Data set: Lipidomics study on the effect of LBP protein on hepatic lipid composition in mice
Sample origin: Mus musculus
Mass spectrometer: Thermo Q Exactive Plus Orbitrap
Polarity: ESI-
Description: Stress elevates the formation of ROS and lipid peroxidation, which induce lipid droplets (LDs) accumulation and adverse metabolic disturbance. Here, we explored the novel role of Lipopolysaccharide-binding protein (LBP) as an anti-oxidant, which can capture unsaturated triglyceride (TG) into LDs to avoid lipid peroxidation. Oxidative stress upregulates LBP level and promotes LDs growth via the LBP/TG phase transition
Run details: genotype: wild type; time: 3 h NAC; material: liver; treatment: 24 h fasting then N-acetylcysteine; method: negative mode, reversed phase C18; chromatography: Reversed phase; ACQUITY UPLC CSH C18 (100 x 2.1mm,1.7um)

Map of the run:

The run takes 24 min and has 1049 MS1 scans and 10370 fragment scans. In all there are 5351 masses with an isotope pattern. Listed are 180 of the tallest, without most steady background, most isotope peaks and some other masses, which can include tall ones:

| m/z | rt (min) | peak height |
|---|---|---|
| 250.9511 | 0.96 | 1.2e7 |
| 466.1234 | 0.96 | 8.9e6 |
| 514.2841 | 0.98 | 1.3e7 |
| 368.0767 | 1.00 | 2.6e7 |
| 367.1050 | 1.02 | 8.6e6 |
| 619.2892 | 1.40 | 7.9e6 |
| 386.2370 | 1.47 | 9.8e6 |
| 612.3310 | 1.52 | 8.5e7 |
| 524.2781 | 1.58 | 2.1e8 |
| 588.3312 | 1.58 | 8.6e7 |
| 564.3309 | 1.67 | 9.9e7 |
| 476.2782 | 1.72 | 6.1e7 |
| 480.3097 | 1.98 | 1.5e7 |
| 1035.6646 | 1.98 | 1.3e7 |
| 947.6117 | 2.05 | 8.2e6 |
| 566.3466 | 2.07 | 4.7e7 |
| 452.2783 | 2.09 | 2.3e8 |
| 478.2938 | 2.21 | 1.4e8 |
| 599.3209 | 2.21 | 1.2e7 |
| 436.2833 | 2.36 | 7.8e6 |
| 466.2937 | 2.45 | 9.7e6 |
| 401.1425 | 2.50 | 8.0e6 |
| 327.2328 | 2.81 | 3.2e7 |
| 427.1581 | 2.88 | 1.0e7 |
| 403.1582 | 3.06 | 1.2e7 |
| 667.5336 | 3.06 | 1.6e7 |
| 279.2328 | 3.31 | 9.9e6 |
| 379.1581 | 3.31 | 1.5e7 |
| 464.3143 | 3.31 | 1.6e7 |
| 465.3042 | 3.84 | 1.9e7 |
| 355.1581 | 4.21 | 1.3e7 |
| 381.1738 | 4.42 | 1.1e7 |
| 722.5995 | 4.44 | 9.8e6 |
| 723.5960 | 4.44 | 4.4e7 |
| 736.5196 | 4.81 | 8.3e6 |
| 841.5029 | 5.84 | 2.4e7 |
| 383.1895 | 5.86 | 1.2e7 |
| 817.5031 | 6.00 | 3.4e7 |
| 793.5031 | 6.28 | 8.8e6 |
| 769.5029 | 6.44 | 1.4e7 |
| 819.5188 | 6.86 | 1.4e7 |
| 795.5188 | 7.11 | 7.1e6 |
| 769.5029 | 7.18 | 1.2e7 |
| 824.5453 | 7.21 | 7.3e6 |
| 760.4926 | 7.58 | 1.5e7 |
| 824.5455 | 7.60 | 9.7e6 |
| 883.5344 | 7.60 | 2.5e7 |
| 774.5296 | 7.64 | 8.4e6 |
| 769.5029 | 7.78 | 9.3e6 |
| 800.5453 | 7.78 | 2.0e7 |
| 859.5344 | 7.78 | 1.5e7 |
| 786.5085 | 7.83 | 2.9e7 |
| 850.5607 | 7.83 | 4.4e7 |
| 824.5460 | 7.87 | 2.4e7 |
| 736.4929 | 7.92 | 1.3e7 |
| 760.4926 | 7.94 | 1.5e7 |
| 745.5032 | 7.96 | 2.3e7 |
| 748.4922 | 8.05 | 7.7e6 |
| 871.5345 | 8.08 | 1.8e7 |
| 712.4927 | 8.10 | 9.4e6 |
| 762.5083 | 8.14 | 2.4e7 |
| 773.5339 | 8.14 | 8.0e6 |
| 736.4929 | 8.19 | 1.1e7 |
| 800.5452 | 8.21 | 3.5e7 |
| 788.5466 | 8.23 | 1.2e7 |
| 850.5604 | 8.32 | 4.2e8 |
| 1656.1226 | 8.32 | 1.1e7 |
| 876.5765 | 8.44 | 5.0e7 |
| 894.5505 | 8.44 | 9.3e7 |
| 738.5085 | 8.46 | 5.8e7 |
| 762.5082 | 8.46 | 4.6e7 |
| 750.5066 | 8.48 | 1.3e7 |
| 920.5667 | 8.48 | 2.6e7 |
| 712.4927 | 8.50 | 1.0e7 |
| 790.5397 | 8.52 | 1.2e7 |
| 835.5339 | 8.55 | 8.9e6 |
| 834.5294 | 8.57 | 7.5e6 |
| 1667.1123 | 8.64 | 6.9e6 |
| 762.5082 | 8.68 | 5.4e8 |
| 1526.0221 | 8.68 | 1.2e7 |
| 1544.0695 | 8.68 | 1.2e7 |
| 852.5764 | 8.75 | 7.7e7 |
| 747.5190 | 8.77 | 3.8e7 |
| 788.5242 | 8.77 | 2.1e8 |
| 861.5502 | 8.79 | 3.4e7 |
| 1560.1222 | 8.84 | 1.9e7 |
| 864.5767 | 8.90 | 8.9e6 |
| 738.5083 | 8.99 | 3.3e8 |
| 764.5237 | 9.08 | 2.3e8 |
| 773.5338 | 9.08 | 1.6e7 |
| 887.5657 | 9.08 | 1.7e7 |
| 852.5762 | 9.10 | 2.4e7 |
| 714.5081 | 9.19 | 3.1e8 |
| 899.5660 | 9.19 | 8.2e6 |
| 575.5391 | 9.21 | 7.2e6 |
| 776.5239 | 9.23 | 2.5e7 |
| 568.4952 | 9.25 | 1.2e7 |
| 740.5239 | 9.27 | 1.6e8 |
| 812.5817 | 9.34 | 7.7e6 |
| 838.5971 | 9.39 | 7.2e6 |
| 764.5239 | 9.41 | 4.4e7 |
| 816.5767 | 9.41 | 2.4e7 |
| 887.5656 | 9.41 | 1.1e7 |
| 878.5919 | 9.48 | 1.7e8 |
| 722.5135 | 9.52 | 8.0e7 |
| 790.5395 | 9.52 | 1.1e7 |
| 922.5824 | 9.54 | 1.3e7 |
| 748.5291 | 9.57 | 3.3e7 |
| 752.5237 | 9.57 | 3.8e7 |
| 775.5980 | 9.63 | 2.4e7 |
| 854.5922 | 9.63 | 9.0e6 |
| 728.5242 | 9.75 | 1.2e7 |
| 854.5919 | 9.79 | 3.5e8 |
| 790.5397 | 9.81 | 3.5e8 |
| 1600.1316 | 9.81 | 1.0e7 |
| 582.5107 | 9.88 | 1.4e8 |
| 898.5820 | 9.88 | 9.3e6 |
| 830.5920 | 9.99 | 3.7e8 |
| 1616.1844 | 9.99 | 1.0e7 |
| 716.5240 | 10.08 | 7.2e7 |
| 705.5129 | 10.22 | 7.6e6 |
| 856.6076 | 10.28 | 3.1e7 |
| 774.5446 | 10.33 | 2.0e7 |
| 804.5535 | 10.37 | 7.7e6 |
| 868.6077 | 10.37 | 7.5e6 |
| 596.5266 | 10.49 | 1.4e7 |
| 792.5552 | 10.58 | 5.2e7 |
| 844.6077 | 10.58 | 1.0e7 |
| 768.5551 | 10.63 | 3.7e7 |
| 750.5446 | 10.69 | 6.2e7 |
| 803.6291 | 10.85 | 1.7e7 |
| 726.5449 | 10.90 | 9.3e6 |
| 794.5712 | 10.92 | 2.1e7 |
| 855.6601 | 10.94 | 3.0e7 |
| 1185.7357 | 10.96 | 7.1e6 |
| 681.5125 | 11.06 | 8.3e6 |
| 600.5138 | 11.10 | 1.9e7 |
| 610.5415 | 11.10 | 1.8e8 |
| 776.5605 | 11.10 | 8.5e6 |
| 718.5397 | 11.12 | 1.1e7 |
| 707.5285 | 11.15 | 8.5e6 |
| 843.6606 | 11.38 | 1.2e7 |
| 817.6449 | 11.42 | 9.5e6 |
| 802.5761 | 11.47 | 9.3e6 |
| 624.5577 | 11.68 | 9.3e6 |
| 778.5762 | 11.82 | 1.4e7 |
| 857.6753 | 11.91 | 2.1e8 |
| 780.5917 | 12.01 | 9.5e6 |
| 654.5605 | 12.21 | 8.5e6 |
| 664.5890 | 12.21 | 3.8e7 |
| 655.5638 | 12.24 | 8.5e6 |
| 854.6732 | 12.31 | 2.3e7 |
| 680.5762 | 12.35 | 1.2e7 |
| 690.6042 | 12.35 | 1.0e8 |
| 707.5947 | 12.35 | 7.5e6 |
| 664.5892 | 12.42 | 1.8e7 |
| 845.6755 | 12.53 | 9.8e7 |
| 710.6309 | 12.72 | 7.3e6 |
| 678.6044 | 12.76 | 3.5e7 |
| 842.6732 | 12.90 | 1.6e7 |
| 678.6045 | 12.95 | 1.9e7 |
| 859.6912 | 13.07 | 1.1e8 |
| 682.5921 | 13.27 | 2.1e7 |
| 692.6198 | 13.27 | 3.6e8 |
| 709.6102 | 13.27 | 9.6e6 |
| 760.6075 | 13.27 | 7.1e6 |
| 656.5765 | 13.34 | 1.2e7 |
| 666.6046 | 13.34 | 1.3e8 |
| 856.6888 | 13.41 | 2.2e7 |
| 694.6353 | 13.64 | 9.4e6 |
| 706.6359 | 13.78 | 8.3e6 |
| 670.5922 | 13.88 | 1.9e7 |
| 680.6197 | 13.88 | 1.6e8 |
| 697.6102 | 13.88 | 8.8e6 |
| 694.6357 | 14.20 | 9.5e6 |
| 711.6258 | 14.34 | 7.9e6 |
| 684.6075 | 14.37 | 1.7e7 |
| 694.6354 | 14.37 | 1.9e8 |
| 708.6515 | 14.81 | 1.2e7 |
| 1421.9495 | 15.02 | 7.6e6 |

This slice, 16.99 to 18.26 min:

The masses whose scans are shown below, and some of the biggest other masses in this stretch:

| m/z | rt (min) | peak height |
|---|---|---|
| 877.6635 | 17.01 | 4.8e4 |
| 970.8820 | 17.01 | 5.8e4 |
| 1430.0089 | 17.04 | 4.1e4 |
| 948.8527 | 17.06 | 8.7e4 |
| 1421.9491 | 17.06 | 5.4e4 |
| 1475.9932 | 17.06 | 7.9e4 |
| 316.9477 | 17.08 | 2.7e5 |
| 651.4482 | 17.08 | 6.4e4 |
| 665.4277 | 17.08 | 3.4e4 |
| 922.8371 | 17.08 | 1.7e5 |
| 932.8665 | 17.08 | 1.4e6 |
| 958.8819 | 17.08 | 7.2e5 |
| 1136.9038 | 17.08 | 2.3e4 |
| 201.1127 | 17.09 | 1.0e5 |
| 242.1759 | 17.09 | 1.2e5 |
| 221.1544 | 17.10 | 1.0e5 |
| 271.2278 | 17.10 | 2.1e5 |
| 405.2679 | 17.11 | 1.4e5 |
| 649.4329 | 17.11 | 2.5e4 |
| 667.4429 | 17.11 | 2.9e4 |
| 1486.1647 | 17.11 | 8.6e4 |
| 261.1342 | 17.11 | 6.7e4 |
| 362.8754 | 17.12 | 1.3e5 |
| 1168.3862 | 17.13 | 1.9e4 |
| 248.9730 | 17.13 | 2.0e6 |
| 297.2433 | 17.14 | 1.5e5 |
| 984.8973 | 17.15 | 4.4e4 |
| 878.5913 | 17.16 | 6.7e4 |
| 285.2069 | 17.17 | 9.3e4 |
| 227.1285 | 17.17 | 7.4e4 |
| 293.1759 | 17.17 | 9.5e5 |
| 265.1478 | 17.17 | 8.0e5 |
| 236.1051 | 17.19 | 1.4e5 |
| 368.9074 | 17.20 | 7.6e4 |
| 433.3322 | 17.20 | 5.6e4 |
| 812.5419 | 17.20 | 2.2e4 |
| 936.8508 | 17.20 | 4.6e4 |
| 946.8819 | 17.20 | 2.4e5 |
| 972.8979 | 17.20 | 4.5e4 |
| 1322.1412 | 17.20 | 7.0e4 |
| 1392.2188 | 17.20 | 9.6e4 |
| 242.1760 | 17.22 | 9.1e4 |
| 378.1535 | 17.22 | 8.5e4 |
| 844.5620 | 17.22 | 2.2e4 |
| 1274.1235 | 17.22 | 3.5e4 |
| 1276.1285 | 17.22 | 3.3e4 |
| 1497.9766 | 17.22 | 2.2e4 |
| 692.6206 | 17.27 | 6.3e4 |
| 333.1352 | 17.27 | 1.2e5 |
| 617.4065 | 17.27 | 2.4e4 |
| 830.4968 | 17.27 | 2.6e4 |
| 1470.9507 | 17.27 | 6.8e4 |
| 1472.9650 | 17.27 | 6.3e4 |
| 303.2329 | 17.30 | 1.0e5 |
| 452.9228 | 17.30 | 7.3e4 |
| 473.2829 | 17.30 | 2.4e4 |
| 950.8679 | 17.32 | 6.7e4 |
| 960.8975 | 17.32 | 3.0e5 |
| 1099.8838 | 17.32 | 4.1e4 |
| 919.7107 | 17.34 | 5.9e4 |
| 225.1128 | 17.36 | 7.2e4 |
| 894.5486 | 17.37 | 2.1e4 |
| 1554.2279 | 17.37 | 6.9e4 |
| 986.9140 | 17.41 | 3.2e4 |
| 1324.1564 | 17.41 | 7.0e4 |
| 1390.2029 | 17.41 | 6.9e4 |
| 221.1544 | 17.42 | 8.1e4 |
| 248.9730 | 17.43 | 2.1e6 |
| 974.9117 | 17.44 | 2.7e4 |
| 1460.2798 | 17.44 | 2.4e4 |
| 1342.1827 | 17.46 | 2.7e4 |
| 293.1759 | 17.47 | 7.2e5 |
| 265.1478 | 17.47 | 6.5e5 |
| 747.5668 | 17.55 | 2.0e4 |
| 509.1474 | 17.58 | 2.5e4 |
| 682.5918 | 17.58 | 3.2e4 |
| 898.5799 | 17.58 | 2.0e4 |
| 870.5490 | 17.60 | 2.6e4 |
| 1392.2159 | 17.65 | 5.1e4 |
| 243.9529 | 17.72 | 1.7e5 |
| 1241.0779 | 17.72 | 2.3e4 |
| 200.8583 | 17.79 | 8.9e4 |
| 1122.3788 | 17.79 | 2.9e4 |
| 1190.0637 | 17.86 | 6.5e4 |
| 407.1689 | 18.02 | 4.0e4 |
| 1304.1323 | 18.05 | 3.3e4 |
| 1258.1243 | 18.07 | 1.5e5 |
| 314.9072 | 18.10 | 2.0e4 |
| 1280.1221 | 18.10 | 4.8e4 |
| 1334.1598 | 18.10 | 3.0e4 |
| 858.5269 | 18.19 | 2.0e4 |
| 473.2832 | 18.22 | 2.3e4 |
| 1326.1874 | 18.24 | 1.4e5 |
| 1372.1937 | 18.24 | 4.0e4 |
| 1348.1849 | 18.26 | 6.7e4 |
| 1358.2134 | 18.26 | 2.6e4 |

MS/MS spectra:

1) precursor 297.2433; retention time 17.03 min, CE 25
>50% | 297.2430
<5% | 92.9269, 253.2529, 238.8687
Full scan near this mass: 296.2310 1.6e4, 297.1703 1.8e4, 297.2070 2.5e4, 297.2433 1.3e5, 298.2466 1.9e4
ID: Losses from the precursor: CO2 to 253.2529. Best ion formula, uncertain: C18H33O3-.

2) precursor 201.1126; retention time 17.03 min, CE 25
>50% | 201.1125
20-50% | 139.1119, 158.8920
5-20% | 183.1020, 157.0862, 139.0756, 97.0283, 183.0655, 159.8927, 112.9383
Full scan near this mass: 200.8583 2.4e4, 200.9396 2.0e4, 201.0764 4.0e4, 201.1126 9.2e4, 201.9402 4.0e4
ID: Losses from the precursor: H2O to 183.1020. No formula scored well. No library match. The spectrum may be mixed.

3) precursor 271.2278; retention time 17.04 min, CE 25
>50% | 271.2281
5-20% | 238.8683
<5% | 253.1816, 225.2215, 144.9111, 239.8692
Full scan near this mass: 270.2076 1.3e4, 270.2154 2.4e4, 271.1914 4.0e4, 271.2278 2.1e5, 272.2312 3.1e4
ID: Losses from the precursor: CH2O2 to 225.2215. Best ion formula, uncertain: C16H31O3-.

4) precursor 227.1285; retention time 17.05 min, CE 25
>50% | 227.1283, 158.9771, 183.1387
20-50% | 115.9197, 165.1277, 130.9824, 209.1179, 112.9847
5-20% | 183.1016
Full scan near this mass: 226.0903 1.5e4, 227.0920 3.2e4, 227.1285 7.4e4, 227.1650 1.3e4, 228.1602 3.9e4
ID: Losses from the precursor: H2O to 209.1179, CO2 to 183.1387. The ion is C12H19O4-.

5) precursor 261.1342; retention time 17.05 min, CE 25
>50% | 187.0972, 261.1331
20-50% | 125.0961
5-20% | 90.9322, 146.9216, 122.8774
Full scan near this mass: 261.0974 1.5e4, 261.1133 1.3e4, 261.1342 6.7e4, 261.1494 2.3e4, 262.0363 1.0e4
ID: Assigned product ions: 187.0972 C9H15O4-, 125.0961 C8H13O-. Best ion formula, uncertain: C12H21O6-. The spectrum may be mixed.

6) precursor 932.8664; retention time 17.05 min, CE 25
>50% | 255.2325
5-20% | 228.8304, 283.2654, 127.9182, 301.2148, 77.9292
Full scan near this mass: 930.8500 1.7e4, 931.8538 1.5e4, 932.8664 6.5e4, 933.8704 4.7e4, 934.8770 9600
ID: Best ion formula, uncertain: C59H114NO6-. This scan alone may not settle the call.

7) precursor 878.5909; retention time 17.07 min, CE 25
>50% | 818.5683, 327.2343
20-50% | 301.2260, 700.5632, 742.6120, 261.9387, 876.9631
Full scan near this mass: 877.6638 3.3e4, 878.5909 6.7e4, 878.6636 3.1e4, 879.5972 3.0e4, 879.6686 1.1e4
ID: Assigned product ions: 818.5683 C47H81NO8P-, 700.5632 C40H79NO6P-. Ion C49H85NO10P-, likely [M+HCOO]- of C48H84NO8P; structure open. Likely class: Glycerophospholipids.

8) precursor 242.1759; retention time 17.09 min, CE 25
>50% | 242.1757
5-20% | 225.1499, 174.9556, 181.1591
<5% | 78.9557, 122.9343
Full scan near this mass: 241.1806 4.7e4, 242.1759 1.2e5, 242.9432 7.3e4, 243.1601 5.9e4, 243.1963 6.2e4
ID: Losses from the precursor: NH3 to 225.1499. Ion C13H24NO3-, likely [M-H]- of C13H25NO3; structure open.
Chance of each structure for C13H25NO3 [M-H]-: 2-amino-4-oxotridecanoic acid, CCCCCCCCCC(=O)CC(N)C(=O)O: 17%; 13-amino-13-oxotridecanoic acid, NC(=O)CCCCCCCCCCCC(=O)O (in silico): 4%; none of these: 79%

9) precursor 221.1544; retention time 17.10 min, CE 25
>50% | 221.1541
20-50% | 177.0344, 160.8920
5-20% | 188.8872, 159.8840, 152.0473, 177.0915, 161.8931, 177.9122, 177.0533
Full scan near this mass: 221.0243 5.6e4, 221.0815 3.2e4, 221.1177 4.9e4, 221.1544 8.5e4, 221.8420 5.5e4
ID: Best ion formula, uncertain: C14H21O2-. Possibly formed in the source. The spectrum may be mixed.

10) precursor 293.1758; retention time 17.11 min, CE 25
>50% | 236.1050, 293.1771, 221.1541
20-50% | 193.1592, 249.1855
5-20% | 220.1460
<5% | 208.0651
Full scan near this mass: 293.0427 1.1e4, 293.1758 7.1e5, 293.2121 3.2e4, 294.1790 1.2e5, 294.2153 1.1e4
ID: Assigned product ions: 221.1541 C14H21O2-, 193.1592 C13H21O-. Level 4: C17H25O4-.

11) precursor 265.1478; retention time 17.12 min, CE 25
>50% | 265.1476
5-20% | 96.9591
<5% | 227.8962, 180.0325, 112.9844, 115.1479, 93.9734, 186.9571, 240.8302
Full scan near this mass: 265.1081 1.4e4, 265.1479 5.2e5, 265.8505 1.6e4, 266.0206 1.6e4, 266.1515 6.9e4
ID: Ion C12H25O4S-, likely [M-H]- of C12H26O4S; structure open. Likely class: Organic sulfuric acids and derivatives. This scan alone may not settle the call.
Chance of each structure for C12H26O4S [M-H]-: Dodecyl sulfate, CCCCCCCCCCCCOS(=O)(=O)O: 28%; none of these: 72%

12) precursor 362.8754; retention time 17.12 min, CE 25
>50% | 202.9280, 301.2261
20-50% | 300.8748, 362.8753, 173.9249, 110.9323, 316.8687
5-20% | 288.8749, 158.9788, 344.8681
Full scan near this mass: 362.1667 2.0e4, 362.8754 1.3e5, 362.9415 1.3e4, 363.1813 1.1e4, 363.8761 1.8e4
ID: Likely inorganic or metal-containing ion.

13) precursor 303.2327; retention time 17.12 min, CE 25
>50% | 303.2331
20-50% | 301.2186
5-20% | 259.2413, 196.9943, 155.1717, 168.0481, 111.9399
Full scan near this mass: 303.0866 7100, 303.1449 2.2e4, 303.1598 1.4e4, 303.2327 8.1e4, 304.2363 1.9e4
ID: Losses from the precursor: CO2 to 259.2413. Best ion formula, uncertain: C20H31O2-. This scan alone may not settle the call.

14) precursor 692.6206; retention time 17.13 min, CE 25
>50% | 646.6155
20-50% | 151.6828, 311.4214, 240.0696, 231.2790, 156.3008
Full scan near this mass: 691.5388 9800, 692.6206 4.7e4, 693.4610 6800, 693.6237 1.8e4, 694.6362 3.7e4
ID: Losses from the precursor: CH2O2 to 646.6155. The ion is C43H82NO5-. Some main peaks are unassigned, so the spectrum may be mixed.

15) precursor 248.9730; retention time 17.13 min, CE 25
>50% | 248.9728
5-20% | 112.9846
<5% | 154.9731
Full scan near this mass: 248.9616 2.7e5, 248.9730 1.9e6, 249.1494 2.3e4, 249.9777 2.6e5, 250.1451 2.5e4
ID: Likely inorganic or metal-containing ion. This scan alone may not settle the call.

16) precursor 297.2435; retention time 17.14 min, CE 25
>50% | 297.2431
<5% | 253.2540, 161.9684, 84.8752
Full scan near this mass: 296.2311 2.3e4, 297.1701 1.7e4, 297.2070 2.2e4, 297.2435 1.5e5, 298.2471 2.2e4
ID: Losses from the precursor: CO2 to 253.2540. The ion is C18H33O3-.

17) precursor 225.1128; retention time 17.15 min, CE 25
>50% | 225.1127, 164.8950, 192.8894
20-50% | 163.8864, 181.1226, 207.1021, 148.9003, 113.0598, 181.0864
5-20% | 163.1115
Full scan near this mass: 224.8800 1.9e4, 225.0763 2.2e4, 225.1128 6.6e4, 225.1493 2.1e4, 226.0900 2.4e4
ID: Losses from the precursor: H2O to 207.1021, CO2 to 181.1226. No formula scored well. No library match. The spectrum may be mixed.

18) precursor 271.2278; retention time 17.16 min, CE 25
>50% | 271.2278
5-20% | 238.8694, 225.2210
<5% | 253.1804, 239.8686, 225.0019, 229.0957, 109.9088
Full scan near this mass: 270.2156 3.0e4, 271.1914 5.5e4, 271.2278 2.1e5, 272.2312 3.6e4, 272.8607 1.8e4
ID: Losses from the precursor: CH2O2 to 225.2210. Best ion formula, uncertain: C16H31O3-. This scan alone may not settle the call.

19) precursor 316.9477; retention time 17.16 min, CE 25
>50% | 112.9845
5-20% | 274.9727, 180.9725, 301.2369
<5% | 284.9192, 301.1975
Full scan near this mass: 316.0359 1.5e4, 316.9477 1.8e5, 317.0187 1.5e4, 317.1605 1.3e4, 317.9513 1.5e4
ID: Likely inorganic or metal-containing ion. This scan alone may not settle the call.

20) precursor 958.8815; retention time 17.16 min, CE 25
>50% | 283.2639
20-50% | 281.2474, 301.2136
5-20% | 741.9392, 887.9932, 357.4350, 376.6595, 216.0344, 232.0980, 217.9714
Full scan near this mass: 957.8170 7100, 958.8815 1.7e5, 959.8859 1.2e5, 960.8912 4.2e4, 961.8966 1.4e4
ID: Best ion formula, uncertain: C61H116NO6-. This scan alone may not settle the call.

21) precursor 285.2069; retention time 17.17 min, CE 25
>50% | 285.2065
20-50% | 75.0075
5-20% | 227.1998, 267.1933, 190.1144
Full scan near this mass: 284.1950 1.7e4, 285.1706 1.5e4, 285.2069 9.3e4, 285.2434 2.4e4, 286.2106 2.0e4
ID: Best ion formula, uncertain: C16H29O4-. This scan alone may not settle the call.

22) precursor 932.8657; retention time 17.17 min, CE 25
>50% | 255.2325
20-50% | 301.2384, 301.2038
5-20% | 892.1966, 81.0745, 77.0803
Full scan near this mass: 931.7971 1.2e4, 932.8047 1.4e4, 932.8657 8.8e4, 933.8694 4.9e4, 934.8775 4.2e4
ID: Best ion formula, uncertain: C59H114NO6-. This scan alone may not settle the call.

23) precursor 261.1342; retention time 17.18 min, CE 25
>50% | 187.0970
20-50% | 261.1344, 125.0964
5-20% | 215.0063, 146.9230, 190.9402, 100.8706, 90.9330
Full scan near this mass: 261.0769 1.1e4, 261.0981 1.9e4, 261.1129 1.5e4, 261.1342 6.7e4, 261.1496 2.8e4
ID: Best ion formula, uncertain: C12H21O6-. The spectrum may be mixed.

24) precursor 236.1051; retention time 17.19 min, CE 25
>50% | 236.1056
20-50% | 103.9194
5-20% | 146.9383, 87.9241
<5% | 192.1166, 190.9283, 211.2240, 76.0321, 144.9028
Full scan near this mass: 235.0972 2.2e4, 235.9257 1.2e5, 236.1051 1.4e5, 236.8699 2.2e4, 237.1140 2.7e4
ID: Likely inorganic or metal-containing ion. The spectrum may be mixed.

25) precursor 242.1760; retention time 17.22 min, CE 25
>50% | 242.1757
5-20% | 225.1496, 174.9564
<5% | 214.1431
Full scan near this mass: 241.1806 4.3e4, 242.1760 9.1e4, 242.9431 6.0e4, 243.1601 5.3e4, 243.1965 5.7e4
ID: Losses from the precursor: NH3 to 225.1496. Best ion formula, uncertain: C13H24NO3-.

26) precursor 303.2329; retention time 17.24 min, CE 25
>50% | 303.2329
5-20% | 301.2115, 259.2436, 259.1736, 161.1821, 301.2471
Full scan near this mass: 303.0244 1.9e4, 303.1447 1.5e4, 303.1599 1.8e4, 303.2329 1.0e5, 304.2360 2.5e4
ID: Losses from the precursor: CO2 to 259.2436. Best ion formula, uncertain: C20H31O2-. Possibly formed in the source.

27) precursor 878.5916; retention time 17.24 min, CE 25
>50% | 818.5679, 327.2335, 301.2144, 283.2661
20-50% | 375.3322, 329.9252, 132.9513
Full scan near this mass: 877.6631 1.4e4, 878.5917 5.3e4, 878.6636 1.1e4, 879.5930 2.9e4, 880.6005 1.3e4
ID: Losses from the precursor: C2H4O2 to 818.5679. The ion is C49H85NO10P-. This scan alone may not settle the call.

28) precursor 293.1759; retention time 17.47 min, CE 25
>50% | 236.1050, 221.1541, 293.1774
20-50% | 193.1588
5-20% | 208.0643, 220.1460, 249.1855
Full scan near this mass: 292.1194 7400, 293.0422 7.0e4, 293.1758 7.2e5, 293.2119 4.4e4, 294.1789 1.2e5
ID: Ranked ion formulas (unconfirmed): C17H25O4- 0.93. If C17H25O4-: assigned product ions: 221.1541 C14H21O2-, 193.1588 C13H21O-. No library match.

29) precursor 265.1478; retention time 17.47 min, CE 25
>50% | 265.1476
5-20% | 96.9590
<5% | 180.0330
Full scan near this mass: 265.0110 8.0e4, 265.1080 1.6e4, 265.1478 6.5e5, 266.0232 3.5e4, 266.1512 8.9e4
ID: Best ion formula, uncertain: C12H25O4S-. This scan alone may not settle the call.

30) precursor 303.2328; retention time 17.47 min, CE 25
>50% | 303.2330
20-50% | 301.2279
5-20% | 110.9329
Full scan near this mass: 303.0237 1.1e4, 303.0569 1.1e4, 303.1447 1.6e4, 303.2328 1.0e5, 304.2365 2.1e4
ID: The ion is C20H31O2-. This scan alone may not settle the call.

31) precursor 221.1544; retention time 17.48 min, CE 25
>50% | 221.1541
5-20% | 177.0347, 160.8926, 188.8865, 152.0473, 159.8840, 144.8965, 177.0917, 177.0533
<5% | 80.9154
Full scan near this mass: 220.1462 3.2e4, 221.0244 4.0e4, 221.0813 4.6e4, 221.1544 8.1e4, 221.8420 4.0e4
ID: The ion is C14H21O2-. Possibly formed in the source. The spectrum may be mixed.

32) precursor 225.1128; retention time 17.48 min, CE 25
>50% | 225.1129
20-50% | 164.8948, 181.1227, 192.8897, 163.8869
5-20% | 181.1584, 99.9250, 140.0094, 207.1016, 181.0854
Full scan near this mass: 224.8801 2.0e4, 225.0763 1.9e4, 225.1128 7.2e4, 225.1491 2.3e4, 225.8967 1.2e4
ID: Losses from the precursor: CO2 to 181.1227. No formula scored well. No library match. The spectrum may be mixed.

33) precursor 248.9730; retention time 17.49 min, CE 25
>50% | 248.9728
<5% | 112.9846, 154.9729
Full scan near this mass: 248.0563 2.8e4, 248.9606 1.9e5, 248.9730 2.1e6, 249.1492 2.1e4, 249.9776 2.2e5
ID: Likely inorganic or metal-containing ion. This scan alone may not settle the call.

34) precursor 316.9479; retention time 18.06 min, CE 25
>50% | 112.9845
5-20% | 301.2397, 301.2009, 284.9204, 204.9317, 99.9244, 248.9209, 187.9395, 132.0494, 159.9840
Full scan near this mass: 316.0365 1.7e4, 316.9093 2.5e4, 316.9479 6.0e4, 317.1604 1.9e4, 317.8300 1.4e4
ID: Likely inorganic or metal-containing ion.

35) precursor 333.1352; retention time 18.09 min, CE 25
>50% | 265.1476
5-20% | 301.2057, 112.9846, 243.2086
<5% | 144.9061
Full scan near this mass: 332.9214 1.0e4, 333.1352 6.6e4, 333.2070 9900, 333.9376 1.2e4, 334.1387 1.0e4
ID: [M-H+HCOONa]- of C12H26O4S; a weak lead is Dodecyl sulfate, CCCCCCCCCCCCOS(=O)(=O)O or something close to it. Another ion of the same compound would help confirm this.

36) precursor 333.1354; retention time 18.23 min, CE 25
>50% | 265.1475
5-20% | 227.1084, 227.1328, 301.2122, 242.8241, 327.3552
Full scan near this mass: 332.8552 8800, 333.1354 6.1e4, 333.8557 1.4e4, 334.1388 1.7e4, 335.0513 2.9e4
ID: [M-H+HCOONa]- of C12H26O4S; probably Dodecyl sulfate, CCCCCCCCCCCCOS(=O)(=O)O or a near isomer. Another ion of the same compound would help confirm this.

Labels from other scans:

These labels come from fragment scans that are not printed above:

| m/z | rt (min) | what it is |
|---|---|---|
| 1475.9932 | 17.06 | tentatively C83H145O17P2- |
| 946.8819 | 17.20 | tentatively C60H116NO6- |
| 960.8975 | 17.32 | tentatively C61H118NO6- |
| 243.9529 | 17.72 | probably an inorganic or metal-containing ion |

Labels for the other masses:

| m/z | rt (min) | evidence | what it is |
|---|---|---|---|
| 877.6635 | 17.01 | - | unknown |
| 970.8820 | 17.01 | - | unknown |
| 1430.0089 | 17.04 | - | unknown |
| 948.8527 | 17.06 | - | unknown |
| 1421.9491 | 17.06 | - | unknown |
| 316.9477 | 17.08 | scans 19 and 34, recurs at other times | probably an inorganic or metal-containing ion (perhaps background, or a peak's tail) |
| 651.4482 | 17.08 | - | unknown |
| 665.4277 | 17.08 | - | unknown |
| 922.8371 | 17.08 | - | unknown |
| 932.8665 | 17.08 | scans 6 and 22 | tentatively C59H114NO6- |
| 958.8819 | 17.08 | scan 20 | tentatively C61H116NO6- |
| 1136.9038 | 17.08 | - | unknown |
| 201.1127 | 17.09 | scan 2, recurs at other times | unknown (perhaps background, or a peak's tail) |
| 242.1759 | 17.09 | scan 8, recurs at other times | probably C13H25NO3 [M-H]- (perhaps background, or a peak's tail) |
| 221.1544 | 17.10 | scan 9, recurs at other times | tentatively C14H21O2- (the spectrum may be mixed) (perhaps background, or a peak's tail) |
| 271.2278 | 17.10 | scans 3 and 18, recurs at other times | tentatively C16H31O3- (perhaps background, or a peak's tail) |
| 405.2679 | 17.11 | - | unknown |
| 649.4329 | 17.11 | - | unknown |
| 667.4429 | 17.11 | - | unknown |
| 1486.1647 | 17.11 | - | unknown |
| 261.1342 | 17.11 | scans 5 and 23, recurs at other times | tentatively C12H21O6- (the spectrum may be mixed) (perhaps background, or a peak's tail) |
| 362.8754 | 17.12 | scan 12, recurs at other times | probably an inorganic or metal-containing ion (perhaps background, or a peak's tail) |
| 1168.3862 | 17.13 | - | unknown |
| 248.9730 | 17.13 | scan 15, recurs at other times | probably an inorganic or metal-containing ion (perhaps background, or a peak's tail) |
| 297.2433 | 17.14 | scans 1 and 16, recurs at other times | tentatively C18H33O3- (perhaps background, or a peak's tail) |
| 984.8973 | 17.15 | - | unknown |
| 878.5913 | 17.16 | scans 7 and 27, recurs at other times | probably C48H84NO8P [M+HCOO]- (perhaps background, or a peak's tail) |
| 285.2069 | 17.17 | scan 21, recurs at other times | tentatively C16H29O4- (perhaps background, or a peak's tail) |
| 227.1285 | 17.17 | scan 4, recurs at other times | probably C12H19O4- (perhaps background, or a peak's tail) |
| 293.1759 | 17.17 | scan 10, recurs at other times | C17H25O4- (perhaps background, or a peak's tail) |
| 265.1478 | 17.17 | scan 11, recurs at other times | probably C12H26O4S [M-H]- (perhaps background, or a peak's tail) |
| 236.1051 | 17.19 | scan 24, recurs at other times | probably an inorganic or metal-containing ion (perhaps background, or a peak's tail) |
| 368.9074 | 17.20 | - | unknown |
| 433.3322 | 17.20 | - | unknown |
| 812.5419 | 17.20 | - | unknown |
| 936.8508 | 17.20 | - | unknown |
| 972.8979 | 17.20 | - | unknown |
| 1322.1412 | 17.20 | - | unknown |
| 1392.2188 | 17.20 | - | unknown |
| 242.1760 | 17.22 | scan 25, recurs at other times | tentatively C13H24NO3- (perhaps background, or a peak's tail) |
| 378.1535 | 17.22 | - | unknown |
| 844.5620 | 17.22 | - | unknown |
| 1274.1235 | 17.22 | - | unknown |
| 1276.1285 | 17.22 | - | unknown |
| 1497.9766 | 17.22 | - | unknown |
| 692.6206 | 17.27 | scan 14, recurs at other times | probably C43H82NO5- (the spectrum may be mixed) (perhaps background, or a peak's tail) |
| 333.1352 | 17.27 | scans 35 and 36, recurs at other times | likely Dodecyl sulfate or an isomer, C12H26O4S [M-H+HCOONa]-, usually a lab contaminant (perhaps background, or a peak's tail) |
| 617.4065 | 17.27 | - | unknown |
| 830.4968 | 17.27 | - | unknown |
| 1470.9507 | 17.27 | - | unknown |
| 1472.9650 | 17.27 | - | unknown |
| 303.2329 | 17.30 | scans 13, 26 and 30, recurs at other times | tentatively C20H31O2- (perhaps background, or a peak's tail) |
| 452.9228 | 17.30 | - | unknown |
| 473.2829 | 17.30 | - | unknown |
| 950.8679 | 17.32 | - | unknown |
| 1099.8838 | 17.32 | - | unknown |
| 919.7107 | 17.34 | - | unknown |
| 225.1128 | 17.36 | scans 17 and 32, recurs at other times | unknown (perhaps background, or a peak's tail) |
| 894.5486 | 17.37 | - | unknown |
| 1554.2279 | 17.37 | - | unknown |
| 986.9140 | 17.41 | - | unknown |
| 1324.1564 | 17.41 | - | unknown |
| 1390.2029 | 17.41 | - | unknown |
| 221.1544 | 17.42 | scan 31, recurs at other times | probably C14H21O2- (the spectrum may be mixed) (perhaps background, or a peak's tail) |
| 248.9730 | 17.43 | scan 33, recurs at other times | probably an inorganic or metal-containing ion (perhaps background, or a peak's tail) |
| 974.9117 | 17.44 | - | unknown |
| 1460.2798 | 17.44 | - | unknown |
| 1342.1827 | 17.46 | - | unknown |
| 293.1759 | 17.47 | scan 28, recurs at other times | unknown (perhaps background, or a peak's tail) |
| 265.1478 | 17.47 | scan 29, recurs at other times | tentatively C12H25O4S- (perhaps background, or a peak's tail) |
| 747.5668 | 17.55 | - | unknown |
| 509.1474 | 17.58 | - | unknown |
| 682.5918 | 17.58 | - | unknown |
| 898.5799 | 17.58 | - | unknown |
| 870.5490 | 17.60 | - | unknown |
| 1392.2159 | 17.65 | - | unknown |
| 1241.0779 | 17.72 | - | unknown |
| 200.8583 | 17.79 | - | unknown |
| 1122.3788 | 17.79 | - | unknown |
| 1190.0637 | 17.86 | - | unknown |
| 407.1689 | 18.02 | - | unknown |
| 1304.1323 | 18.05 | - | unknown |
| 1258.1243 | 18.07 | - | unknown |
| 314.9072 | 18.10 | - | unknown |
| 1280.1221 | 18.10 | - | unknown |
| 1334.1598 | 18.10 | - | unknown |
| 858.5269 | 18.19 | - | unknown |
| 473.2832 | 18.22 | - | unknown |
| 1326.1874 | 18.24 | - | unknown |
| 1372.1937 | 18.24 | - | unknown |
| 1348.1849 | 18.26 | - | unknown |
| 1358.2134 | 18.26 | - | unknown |